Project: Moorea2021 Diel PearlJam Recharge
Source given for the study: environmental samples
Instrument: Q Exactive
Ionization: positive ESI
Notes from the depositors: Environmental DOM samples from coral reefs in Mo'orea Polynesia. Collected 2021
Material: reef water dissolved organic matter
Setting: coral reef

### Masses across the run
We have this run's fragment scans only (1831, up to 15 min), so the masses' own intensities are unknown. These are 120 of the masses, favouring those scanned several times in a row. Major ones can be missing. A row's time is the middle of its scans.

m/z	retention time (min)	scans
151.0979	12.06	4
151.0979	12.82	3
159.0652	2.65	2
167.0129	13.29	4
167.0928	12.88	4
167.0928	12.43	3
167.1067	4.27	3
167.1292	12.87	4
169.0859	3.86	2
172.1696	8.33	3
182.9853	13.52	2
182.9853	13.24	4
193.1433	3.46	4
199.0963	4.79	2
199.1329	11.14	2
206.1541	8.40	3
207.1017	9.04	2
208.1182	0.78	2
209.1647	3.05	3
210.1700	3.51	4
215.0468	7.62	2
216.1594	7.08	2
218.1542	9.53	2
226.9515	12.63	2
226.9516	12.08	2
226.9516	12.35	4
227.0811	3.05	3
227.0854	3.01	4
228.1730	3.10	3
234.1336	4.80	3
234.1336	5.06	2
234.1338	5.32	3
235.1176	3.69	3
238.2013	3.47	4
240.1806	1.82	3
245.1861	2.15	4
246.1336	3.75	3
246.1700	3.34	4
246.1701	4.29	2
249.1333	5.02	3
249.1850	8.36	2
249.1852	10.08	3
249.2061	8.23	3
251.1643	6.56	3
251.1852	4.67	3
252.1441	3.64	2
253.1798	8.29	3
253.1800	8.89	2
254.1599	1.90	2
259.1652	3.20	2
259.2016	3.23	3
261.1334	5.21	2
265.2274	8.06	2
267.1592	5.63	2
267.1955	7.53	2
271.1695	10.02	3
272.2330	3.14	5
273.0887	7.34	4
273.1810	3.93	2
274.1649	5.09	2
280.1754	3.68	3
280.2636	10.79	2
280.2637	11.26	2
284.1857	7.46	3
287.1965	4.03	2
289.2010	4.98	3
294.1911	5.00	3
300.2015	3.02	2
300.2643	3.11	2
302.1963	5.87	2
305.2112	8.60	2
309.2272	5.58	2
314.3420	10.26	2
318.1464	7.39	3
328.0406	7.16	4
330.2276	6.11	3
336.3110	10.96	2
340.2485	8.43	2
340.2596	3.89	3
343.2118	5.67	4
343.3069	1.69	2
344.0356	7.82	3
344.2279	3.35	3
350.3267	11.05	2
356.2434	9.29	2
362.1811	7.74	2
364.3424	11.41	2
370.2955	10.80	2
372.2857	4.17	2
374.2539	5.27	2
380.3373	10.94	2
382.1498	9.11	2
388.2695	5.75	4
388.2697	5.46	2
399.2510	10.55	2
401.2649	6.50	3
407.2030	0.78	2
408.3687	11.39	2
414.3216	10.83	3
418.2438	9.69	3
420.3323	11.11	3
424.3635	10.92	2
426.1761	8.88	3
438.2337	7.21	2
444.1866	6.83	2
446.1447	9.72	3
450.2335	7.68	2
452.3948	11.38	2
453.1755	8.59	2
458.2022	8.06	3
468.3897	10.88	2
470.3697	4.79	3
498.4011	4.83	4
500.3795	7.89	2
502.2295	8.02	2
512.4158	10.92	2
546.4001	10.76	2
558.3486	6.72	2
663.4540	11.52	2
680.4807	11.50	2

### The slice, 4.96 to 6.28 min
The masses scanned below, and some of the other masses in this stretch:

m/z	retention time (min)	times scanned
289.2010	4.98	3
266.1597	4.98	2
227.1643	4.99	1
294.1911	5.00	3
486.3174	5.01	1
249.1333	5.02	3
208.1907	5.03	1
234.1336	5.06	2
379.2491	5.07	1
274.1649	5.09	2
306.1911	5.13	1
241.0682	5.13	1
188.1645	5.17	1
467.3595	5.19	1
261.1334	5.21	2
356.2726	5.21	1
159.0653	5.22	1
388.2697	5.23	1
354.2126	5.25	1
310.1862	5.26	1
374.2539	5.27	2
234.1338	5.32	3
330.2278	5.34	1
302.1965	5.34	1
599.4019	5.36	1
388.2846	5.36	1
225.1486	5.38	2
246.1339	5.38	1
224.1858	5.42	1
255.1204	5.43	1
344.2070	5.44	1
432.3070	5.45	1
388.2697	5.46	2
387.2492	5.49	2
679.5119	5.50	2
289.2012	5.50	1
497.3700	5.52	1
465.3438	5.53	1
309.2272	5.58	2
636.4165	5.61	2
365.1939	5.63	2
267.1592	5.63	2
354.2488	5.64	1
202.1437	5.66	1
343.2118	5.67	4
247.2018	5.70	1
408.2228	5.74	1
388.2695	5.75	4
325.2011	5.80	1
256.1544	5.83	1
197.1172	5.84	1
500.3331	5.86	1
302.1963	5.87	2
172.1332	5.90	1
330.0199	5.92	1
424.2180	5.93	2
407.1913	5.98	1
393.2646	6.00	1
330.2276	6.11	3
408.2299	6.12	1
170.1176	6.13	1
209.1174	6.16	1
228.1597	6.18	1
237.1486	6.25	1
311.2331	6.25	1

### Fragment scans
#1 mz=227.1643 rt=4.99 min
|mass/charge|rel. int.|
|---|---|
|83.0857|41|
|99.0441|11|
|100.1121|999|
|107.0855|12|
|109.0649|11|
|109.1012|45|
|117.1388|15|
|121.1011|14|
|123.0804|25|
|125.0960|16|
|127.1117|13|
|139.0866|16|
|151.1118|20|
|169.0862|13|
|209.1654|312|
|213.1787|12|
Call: Ion formula C13H23O3+; adduct and structure open. This scan alone may not settle the call. Much of the strong signal is not assigned to this ion.

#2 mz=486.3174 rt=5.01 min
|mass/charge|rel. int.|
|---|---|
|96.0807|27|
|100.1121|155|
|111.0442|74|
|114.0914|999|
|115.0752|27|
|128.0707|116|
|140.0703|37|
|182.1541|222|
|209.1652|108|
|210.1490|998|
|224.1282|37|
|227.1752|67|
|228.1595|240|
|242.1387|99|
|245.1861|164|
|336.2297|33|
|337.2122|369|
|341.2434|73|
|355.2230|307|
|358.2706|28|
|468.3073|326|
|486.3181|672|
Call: [M+H]+ of C24H43N3O7; a weak lead is O=C(O)CCCCCNC(=O)CCCCCNC(=O)CCCCCNC(=O)CCCCC(=O)O or something close to it. (p = 0.51). Class: Carboxylic acids and derivatives.
Fragment ions:
- m/z 100.1121 C6H14N+
- m/z 111.0442 C6H7O2+
- m/z 114.0914 C6H12NO+
- m/z 128.0707 C6H10NO2+
- m/z 182.1541 C11H20NO+
- m/z 209.1652 C12H21N2O+
- m/z 210.1490 C12H20NO2+
- m/z 227.1752 C12H23N2O2+
- m/z 228.1595 C12H22NO3+
- m/z 242.1387 C12H20NO4+
- m/z 245.1861 C12H25N2O3+
- m/z 337.2122 C18H29N2O4+
- m/z 341.2434 C18H33N2O4+
- m/z 355.2230 C18H31N2O5+
- m/z 468.3073 C24H42N3O6+ loss of H2O
- m/z 486.3181 C24H44N3O7+ precursor
Structure candidates for C24H43N3O7 [M+H]+, most likely first:
- O=C(O)CCCCCNC(=O)CCCCCNC(=O)CCCCCNC(=O)CCCCC(=O)O 0.18
- none of these 0.82

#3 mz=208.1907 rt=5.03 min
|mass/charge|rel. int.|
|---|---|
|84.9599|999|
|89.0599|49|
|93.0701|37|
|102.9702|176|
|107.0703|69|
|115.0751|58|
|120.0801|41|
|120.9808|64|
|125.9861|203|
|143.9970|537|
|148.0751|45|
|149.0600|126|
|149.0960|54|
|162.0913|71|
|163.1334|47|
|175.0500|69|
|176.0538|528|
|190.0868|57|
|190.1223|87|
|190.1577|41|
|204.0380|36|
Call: Tentative composition C10H26NO3+. This spectrum alone may not be enough to confirm it. Much of the strong signal is not assigned to this ion.

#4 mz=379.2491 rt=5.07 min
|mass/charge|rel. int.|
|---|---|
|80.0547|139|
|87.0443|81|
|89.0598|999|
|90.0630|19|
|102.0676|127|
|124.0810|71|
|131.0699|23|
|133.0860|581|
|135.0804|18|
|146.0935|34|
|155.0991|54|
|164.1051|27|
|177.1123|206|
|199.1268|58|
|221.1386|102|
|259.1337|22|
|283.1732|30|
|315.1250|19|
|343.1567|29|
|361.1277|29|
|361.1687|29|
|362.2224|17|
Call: Tentative composition C22H35O5+. (p = 0.74).
Fragment ions:
- m/z 87.0443 C4H7O2+

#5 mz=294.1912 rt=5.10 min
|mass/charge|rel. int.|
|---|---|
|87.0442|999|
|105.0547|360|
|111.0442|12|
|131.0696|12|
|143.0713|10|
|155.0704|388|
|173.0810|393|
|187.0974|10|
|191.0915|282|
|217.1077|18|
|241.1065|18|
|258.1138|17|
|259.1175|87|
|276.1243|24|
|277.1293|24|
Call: Ion C13H28NO6+, likely [M+NH4]+ of C13H24O6; structure open. (p = 0.86).
Fragment ions:
- m/z 87.0442 C4H7O2+
- m/z 105.0547 C4H9O3+
- m/z 155.0704 C8H11O3+
- m/z 191.0915 C8H15O5+

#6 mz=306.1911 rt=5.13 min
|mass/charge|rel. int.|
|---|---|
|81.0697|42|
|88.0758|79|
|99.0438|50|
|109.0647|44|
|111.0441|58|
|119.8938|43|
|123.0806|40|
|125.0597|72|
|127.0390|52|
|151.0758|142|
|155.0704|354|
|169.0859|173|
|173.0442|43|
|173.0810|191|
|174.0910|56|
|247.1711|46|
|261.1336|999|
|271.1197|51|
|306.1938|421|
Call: Tentative composition C14H28NO6+. (p = 0.63).
Fragment ions:
- m/z 81.0697 C6H9+
- m/z 99.0438 C5H7O2+
- m/z 109.0647 C7H9O+
- m/z 111.0441 C6H7O2+
- m/z 125.0597 C7H9O2+
- m/z 127.0390 C6H7O3+
- m/z 151.0758 C9H11O2+
- m/z 155.0704 C8H11O3+
- m/z 173.0810 C8H13O4+
- m/z 174.0910 C11H12NO+
- m/z 261.1336 C12H21O6+ loss of C2H7N
- m/z 306.1938 C14H28NO6+ precursor

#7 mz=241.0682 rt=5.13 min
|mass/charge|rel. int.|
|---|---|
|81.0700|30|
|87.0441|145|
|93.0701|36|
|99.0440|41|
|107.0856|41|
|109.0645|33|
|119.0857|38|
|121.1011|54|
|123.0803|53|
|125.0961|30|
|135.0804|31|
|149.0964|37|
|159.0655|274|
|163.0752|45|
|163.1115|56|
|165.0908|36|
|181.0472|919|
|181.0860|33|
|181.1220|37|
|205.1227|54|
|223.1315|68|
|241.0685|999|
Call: Ion C9H14NaO6+, likely [M+Na]+ of C9H14O6; structure open. This scan alone may not settle the call. (p = 0.85).
Fragment ions:
- m/z 87.0441 C4H7O2+
- m/z 99.0440 C5H7O2+
- m/z 123.0803 C8H11O+
- m/z 159.0655 C7H11O4+ loss of C2H3NaO2
- m/z 181.0472 C7H10NaO4+ loss of C2H4O2
- m/z 241.0685 C9H14NaO6+ precursor
Structure candidates for C9H14O6 [M+Na]+, most likely first:
- triacetin, CC(=O)OCC(COC(C)=O)OC(C)=O 0.29
- none of these 0.71

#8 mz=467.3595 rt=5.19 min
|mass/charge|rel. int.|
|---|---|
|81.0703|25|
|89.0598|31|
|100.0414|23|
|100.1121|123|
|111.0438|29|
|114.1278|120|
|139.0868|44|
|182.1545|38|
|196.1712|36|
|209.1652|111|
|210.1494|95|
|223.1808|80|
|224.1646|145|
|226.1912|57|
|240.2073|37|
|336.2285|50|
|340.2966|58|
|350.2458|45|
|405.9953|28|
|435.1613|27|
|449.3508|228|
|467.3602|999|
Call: Ion C25H47N4O4+, likely [M+H]+ of C25H46N4O4; structure open. (p = 0.84). Class: Lactams.
Fragment ions:
- m/z 81.0703 C6H9+
- m/z 100.1121 C6H14N+
- m/z 111.0438 C6H7O2+
- m/z 114.1278 C7H16N+
- m/z 139.0868 C7H11N2O+
- m/z 182.1545 C11H20NO+
- m/z 209.1652 C12H21N2O+
- m/z 210.1494 C12H20NO2+
- m/z 223.1808 C13H23N2O+
- m/z 224.1646 C13H22NO2+
- m/z 226.1912 C12H24N3O+
- m/z 240.2073 C13H26N3O+
- m/z 336.2285 C18H30N3O3+
- m/z 340.2966 C19H38N3O2+
- m/z 467.3602 C25H47N4O4+ precursor

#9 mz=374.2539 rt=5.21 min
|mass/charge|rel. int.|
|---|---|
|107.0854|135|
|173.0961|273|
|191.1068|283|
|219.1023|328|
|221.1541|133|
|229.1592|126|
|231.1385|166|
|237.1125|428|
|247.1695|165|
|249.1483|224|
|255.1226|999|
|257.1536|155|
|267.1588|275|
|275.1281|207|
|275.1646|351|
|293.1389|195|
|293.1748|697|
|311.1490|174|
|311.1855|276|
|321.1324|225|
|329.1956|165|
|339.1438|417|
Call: Likely calcium adduct ion: CaC14H39N4O3Na+. (p = 0.64)

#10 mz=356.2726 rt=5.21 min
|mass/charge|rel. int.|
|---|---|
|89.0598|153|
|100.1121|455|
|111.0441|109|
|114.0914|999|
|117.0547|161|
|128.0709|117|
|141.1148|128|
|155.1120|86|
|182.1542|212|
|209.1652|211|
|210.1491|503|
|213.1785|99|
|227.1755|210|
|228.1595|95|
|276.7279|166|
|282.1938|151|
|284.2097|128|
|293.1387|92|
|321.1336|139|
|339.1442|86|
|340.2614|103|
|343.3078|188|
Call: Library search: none. No formula scored well. Fragments with one fitting formula: 128.0709 C6H10NO2+, 117.0547 C5H9O3+, 114.0914 C6H12NO+, 111.0441 C6H7O2+, 100.1121 C6H14N+, 89.0598 C4H9O2+. Possible markers: 89.0598 (polyethylene glycol unit).

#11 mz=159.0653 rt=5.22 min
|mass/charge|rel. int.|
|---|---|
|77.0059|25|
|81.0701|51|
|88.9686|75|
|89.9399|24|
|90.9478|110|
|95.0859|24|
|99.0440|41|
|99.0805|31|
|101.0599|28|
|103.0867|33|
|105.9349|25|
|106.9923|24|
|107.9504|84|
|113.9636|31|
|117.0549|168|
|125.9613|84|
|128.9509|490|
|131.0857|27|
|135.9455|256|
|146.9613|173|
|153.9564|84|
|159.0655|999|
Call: Likely inorganic or metal-containing ion. (p = 0.80)

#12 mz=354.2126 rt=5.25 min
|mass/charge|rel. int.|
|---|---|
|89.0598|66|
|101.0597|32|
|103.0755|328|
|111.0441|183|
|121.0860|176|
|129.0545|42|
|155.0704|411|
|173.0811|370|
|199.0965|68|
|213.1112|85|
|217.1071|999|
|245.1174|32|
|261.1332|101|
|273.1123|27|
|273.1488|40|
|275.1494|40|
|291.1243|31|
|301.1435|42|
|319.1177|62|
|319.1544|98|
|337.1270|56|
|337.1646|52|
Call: Ion formula C15H32NO8+; adduct and structure open. (p = 1.00).
Fragment ions:
- m/z 89.0598 C4H9O2+
- m/z 103.0755 C5H11O2+
- m/z 111.0441 C6H7O2+
- m/z 121.0860 C5H13O3+
- m/z 129.0545 C6H9O3+
- m/z 155.0704 C8H11O3+
- m/z 173.0811 C8H13O4+
- m/z 261.1332 C12H21O6+

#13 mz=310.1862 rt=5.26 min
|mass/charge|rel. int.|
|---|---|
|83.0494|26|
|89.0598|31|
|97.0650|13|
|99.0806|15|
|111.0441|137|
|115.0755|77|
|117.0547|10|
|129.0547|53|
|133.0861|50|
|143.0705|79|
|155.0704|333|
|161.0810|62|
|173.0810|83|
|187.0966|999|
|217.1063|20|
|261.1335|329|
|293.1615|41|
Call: Ion C13H28NO7+, likely [M+NH4]+ of C13H24O7; structure open. Much of the strong signal is not assigned to this ion.

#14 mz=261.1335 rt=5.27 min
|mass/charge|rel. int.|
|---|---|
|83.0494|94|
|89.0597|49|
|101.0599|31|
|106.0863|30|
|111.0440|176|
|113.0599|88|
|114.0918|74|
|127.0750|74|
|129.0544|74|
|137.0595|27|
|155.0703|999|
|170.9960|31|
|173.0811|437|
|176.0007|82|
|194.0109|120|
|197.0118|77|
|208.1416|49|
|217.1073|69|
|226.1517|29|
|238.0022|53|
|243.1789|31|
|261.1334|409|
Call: Likely magnesium adduct ion: MgC12H19N3O2+. (p = 0.65)

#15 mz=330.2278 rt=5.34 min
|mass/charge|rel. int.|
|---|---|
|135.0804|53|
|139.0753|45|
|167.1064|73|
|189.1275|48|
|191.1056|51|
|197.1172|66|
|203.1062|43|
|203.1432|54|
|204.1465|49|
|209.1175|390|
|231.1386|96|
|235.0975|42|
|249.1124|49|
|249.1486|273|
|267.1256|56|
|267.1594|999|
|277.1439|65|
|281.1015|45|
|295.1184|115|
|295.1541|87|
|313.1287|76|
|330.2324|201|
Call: [M+NH4]+ of C17H28O5; a weak lead is Arteether, CCOC1OC2OC3(C)CCC4C(C)CCC(C1C)C24OO3 or something close to it. (p = 0.60).
Fragment ions:
- m/z 135.0804 C9H11O+
- m/z 139.0753 C8H11O2+
- m/z 167.1064 C10H15O2+
- m/z 197.1172 C11H17O3+
- m/z 203.1432 C14H19O+
- m/z 231.1386 C15H19O2+
- m/z 249.1486 C15H21O3+
- m/z 267.1594 C15H23O4+
Structure candidates for C17H28O5 [M+NH4]+, most likely first:
- Arteether, CCOC1OC2OC3(C)CCC4C(C)CCC(C1C)C24OO3 0.20
- none of these 0.80

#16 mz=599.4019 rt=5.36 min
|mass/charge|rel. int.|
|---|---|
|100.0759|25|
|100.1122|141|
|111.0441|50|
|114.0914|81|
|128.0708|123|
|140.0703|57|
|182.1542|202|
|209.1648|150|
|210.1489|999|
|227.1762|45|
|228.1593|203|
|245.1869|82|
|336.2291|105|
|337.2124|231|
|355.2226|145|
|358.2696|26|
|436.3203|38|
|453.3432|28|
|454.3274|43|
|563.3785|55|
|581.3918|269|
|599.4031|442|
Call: [M+H]+ of C30H54N4O8; a weak lead is O=C(O)CCCCCNC(=O)CCCCCNC(=O)CCCCCNC(=O)CCCCCNC(=O)CCCCC(=O)O or something close to it. (p = 0.52). Class: Fatty Acyls.
Fragment ions:
- m/z 100.1122 C6H14N+
- m/z 111.0441 C6H7O2+
- m/z 114.0914 C6H12NO+
- m/z 128.0708 C6H10NO2+
- m/z 140.0703 C7H10NO2+
- m/z 182.1542 C11H20NO+
- m/z 209.1648 C12H21N2O+
- m/z 210.1489 C12H20NO2+
- m/z 227.1762 C12H23N2O2+
- m/z 228.1593 C12H22NO3+
- m/z 245.1869 C12H25N2O3+
- m/z 336.2291 C18H30N3O3+
- m/z 337.2124 C18H29N2O4+
- m/z 355.2226 C18H31N2O5+
- m/z 454.3274 C24H44N3O5+
- m/z 581.3918 C30H53N4O7+ loss of H2O
- m/z 599.4031 C30H55N4O8+ precursor
Structure candidates for C30H54N4O8 [M+H]+, most likely first:
- O=C(O)CCCCCNC(=O)CCCCCNC(=O)CCCCCNC(=O)CCCCCNC(=O)CCCCC(=O)O 0.13
- none of these 0.87

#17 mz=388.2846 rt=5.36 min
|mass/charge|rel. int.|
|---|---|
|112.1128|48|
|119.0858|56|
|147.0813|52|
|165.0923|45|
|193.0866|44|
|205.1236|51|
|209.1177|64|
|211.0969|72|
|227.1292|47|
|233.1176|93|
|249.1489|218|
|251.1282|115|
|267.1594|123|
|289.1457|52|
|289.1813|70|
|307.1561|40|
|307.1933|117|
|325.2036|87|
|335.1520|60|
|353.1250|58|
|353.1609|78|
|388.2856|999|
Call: Tentative composition C24H38NO3+.

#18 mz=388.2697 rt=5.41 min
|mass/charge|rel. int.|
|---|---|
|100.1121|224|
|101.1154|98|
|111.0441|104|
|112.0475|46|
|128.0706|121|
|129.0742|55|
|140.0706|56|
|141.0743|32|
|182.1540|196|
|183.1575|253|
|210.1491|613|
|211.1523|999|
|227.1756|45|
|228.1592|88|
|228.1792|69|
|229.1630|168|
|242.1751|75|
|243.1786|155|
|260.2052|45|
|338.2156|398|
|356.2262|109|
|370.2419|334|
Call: Tentative composition C20H38NO6+. This scan alone may not settle the call. Much of the strong signal is not assigned to this ion.

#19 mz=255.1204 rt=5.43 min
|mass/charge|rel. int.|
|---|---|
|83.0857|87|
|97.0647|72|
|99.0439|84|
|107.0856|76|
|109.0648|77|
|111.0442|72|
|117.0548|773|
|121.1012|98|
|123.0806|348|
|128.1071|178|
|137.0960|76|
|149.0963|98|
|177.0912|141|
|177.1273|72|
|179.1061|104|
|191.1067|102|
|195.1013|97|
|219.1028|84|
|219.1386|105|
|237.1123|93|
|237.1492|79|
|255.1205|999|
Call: Ion C11H20NaO5+, likely [M+Na]+ of C11H20O5; structure open. Another ion of the same compound would help confirm this. (p = 0.87).
Fragment ions:
- m/z 83.0857 C6H11+
- m/z 97.0647 C6H9O+
- m/z 99.0439 C5H7O2+
- m/z 107.0856 C8H11+
- m/z 109.0648 C7H9O+
- m/z 111.0442 C6H7O2+
- m/z 117.0548 C5H9O3+
- m/z 121.1012 C9H13+
- m/z 123.0806 C8H11O+
- m/z 137.0960 C9H13O+
- m/z 149.0963 C10H13O+
- m/z 177.0912 C11H13O2+
- m/z 179.1061 C11H15O2+
- m/z 195.1013 C11H15O3+
- m/z 255.1205 C11H20NaO5+ precursor

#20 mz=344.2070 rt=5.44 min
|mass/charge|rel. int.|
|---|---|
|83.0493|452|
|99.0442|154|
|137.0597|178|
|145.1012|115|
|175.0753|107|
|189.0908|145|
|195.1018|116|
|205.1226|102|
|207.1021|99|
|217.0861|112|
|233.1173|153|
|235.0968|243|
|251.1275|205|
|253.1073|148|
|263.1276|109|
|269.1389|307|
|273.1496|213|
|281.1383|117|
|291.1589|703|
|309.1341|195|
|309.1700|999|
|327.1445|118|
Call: Ion C17H30NO6+, likely [M+NH4]+ of C17H26O6; structure open. (p = 0.90).
Fragment ions:
- m/z 83.0493 C5H7O+
- m/z 99.0442 C5H7O2+
- m/z 137.0597 C8H9O2+
- m/z 145.1012 C11H13+
- m/z 175.0753 C11H11O2+
- m/z 189.0908 C12H13O2+
- m/z 195.1018 C11H15O3+
- m/z 233.1173 C14H17O3+
- m/z 251.1275 C14H19O4+
- m/z 263.1276 C15H19O4+
- m/z 269.1389 C14H21O5+ loss of C3H9NO
- m/z 273.1496 C17H21O3+
- m/z 281.1383 C15H21O5+
- m/z 291.1589 C17H23O4+ loss of 2 H2O + NH3
- m/z 309.1700 C17H25O5+ loss of H2O + NH3

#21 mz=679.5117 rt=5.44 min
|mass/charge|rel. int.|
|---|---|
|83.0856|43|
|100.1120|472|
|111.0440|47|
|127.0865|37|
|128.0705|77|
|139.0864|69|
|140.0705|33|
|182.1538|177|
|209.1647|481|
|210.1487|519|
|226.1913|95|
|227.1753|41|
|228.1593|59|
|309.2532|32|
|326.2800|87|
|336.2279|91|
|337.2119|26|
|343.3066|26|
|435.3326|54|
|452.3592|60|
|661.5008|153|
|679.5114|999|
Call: [M+H]+ of C36H66N6O6; a weak lead is O=C1CCCCC(=O)NCCCCCCNC(=O)CCCCC(=O)NCCCCCCNC(=O)CCCCC(=O)NCCCCCCN1 or something close to it. (p = 0.51). Class: Lactams.
Fragment ions:
- m/z 83.0856 C6H11+
- m/z 100.1120 C6H14N+
- m/z 111.0440 C6H7O2+
- m/z 127.0865 C6H11N2O+
- m/z 128.0705 C6H10NO2+
- m/z 139.0864 C7H11N2O+
- m/z 140.0705 C7H10NO2+
- m/z 182.1538 C11H20NO+
- m/z 209.1647 C12H21N2O+
- m/z 210.1487 C12H20NO2+
- m/z 226.1913 C12H24N3O+
- m/z 227.1753 C12H23N2O2+
- m/z 228.1593 C12H22NO3+
- m/z 309.2532 C18H33N2O2+
- m/z 326.2800 C18H36N3O2+
- m/z 336.2279 C18H30N3O3+
- m/z 337.2119 C18H29N2O4+
- m/z 343.3066 C18H39N4O2+
- m/z 435.3326 C24H43N4O3+
- m/z 452.3592 C24H46N5O3+
- m/z 661.5008 C36H65N6O5+ loss of H2O
- m/z 679.5114 C36H67N6O6+ precursor
Structure candidates for C36H66N6O6 [M+H]+, most likely first:
- O=C1CCCCC(=O)NCCCCCCNC(=O)CCCCC(=O)NCCCCCCNC(=O)CCCCC(=O)NCCCCCCN1 0.35
- none of these 0.65

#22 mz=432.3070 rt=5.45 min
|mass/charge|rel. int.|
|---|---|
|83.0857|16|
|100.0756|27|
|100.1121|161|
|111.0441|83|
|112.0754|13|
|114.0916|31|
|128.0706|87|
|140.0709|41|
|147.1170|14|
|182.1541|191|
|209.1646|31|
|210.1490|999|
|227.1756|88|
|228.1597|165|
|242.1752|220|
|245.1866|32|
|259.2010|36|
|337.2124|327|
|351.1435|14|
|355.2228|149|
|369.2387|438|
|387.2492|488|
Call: Tentative composition C21H42N3O6+. (p = 0.71).
Fragment ions:
- m/z 100.1121 C6H14N+
- m/z 111.0441 C6H7O2+
- m/z 128.0706 C6H10NO2+
- m/z 140.0709 C7H10NO2+
- m/z 182.1541 C11H20NO+
- m/z 210.1490 C12H20NO2+
- m/z 227.1756 C12H23N2O2+
- m/z 228.1597 C12H22NO3+
- m/z 242.1752 C13H24NO3+
- m/z 337.2124 C18H29N2O4+
- m/z 355.2228 C18H31N2O5+
- m/z 369.2387 C19H33N2O5+
- m/z 387.2492 C19H35N2O6+ loss of C2H7N

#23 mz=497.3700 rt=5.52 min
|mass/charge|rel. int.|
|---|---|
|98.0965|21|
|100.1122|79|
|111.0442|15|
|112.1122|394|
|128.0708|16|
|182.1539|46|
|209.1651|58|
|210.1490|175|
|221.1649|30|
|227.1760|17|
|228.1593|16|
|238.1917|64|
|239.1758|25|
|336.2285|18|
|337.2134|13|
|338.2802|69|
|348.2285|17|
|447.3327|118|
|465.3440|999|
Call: Tentative composition C26H49N4O5+. (p = 0.71).
Fragment ions:
- m/z 100.1122 C6H14N+
- m/z 112.1122 C7H14N+
- m/z 182.1539 C11H20NO+
- m/z 209.1651 C12H21N2O+
- m/z 210.1490 C12H20NO2+
- m/z 238.1917 C13H24N3O+
- m/z 338.2802 C19H36N3O2+
- m/z 447.3327 C25H43N4O3+
- m/z 465.3440 C25H45N4O4+ loss of CH4O

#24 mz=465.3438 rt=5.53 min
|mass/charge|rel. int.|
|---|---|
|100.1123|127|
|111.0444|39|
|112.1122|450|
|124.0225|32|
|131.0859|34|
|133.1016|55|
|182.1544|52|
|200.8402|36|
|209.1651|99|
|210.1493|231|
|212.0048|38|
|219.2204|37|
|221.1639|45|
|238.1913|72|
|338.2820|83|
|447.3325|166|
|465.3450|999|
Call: Ion formula C25H45N4O4+; adduct and structure open. (p = 0.97).
Fragment ions:
- m/z 100.1123 C6H14N+
- m/z 111.0444 C6H7O2+
- m/z 112.1122 C7H14N+
- m/z 131.0859 C10H11+
- m/z 133.1016 C10H13+
- m/z 182.1544 C11H20NO+
- m/z 209.1651 C12H21N2O+
- m/z 210.1493 C12H20NO2+
- m/z 238.1913 C13H24N3O+
- m/z 447.3325 C25H43N4O3+ loss of H2O
- m/z 465.3450 C25H45N4O4+ precursor

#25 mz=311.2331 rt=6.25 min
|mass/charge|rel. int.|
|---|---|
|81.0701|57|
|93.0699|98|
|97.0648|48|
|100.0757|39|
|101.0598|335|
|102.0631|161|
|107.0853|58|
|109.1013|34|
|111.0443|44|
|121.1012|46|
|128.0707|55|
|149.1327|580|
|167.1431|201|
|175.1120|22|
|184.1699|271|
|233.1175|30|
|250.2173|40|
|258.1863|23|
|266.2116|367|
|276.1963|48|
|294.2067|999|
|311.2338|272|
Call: Tentative composition C17H31N2O3+. (p = 0.82).
Fragment ions:
- m/z 81.0701 C6H9+
- m/z 93.0699 C7H9+
- m/z 97.0648 C6H9O+
- m/z 101.0598 C5H9O2+
- m/z 107.0853 C8H11+
- m/z 111.0443 C6H7O2+
- m/z 121.1012 C9H13+
- m/z 128.0707 C6H10NO2+
- m/z 149.1327 C11H17+
- m/z 167.1431 C11H19O+
- m/z 184.1699 C11H22NO+
- m/z 266.2116 C16H28NO2+ loss of CH3NO
- m/z 276.1963 C17H26NO2+ loss of H2O + NH3
- m/z 294.2067 C17H28NO3+ loss of NH3
- m/z 311.2338 C17H31N2O3+ precursor

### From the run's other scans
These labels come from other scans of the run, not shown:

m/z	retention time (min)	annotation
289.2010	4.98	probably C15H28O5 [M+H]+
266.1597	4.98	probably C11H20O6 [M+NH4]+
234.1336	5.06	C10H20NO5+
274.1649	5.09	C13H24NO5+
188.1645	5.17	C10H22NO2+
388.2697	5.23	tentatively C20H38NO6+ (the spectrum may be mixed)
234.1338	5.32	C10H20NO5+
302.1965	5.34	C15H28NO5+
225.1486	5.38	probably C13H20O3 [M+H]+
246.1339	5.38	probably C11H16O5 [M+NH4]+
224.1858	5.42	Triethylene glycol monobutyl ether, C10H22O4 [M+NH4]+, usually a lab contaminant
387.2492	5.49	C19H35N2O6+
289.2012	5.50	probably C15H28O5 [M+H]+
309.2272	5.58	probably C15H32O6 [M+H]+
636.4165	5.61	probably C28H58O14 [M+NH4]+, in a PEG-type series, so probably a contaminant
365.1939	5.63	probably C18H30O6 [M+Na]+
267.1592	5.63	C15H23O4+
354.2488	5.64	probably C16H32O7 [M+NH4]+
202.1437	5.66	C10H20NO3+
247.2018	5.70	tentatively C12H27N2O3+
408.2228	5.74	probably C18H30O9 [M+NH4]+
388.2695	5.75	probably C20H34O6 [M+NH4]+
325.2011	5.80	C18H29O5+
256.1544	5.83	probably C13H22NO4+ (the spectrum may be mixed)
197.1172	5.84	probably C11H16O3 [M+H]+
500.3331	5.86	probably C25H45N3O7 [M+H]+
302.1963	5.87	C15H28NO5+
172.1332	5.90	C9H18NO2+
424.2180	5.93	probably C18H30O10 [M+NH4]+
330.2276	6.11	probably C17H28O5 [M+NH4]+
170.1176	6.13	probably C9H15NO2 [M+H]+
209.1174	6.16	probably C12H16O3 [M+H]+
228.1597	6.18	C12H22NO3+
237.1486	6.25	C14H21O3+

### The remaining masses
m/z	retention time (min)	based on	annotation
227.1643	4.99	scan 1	probably C13H23O3+ (the spectrum may be mixed)
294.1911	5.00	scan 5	probably C13H24O6 [M+NH4]+
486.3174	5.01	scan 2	tentatively O=C(O)CCCCCNC(=O)CCCCCNC(=O)CCCCCNC(=O)CCCCC(=O)O or an isomer, C24H43N3O7 [M+H]+, usually a lab contaminant
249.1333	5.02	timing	probably [M+H]+ of the molecule that gives 266.1597 (C11H20O6)
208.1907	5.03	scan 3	tentatively C10H26NO3+ (the spectrum may be mixed)
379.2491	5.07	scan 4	tentatively C22H35O5+
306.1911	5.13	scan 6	tentatively C14H28NO6+
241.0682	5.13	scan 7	probably C9H14O6 [M+Na]+
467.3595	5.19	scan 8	probably C25H46N4O4 [M+H]+
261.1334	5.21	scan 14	probably a magnesium adduct ion
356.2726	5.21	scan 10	not assigned
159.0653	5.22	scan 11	probably an inorganic or metal-containing ion
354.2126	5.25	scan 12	C15H32NO8+
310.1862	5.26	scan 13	probably C13H24O7 [M+NH4]+ (the spectrum may be mixed)
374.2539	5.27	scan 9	probably a calcium adduct ion
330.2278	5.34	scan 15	tentatively Arteether or an isomer, C17H28O5 [M+NH4]+
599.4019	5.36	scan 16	tentatively O=C(O)CCCCCNC(=O)CCCCCNC(=O)CCCCCNC(=O)CCCCCNC(=O)CCCCC(=O)O or an isomer, C30H54N4O8 [M+H]+, usually a lab contaminant
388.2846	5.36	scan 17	tentatively C24H38NO3+
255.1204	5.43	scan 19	probably C11H20O5 [M+Na]+
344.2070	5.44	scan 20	probably C17H26O6 [M+NH4]+
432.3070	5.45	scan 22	tentatively C21H42N3O6+
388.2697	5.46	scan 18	tentatively C20H38NO6+ (the spectrum may be mixed)
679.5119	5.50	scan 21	tentatively O=C1CCCCC(=O)NCCCCCCNC(=O)CCCCC(=O)NCCCCCCNC(=O)CCCCC(=O)NCCCCCCN1 or an isomer, C36H66N6O6 [M+H]+, usually a lab contaminant
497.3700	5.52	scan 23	tentatively C26H49N4O5+
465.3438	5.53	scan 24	C25H45N4O4+
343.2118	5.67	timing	probably [M+H]+ of the molecule that gives 365.1939 (C18H30O6)
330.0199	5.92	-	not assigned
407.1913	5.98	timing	probably [M+H]+ of the molecule that gives 424.2180 (C18H30O10)
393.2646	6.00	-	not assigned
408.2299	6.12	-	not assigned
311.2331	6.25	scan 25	tentatively C17H31N2O3+

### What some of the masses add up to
- At 4.98 min, 2 masses probably come from one molecule, C11H20O6: 266.1597 [M+NH4]+ and 249.1333 [M+H]+.
- At 5.63 min, 2 masses probably come from one molecule, C18H30O6: 365.1939 [M+Na]+ and 343.2118 [M+H]+.
- At 5.93 min, 2 masses probably come from one molecule, C18H30O10: 424.2180 [M+NH4]+ and 407.1913 [M+H]+.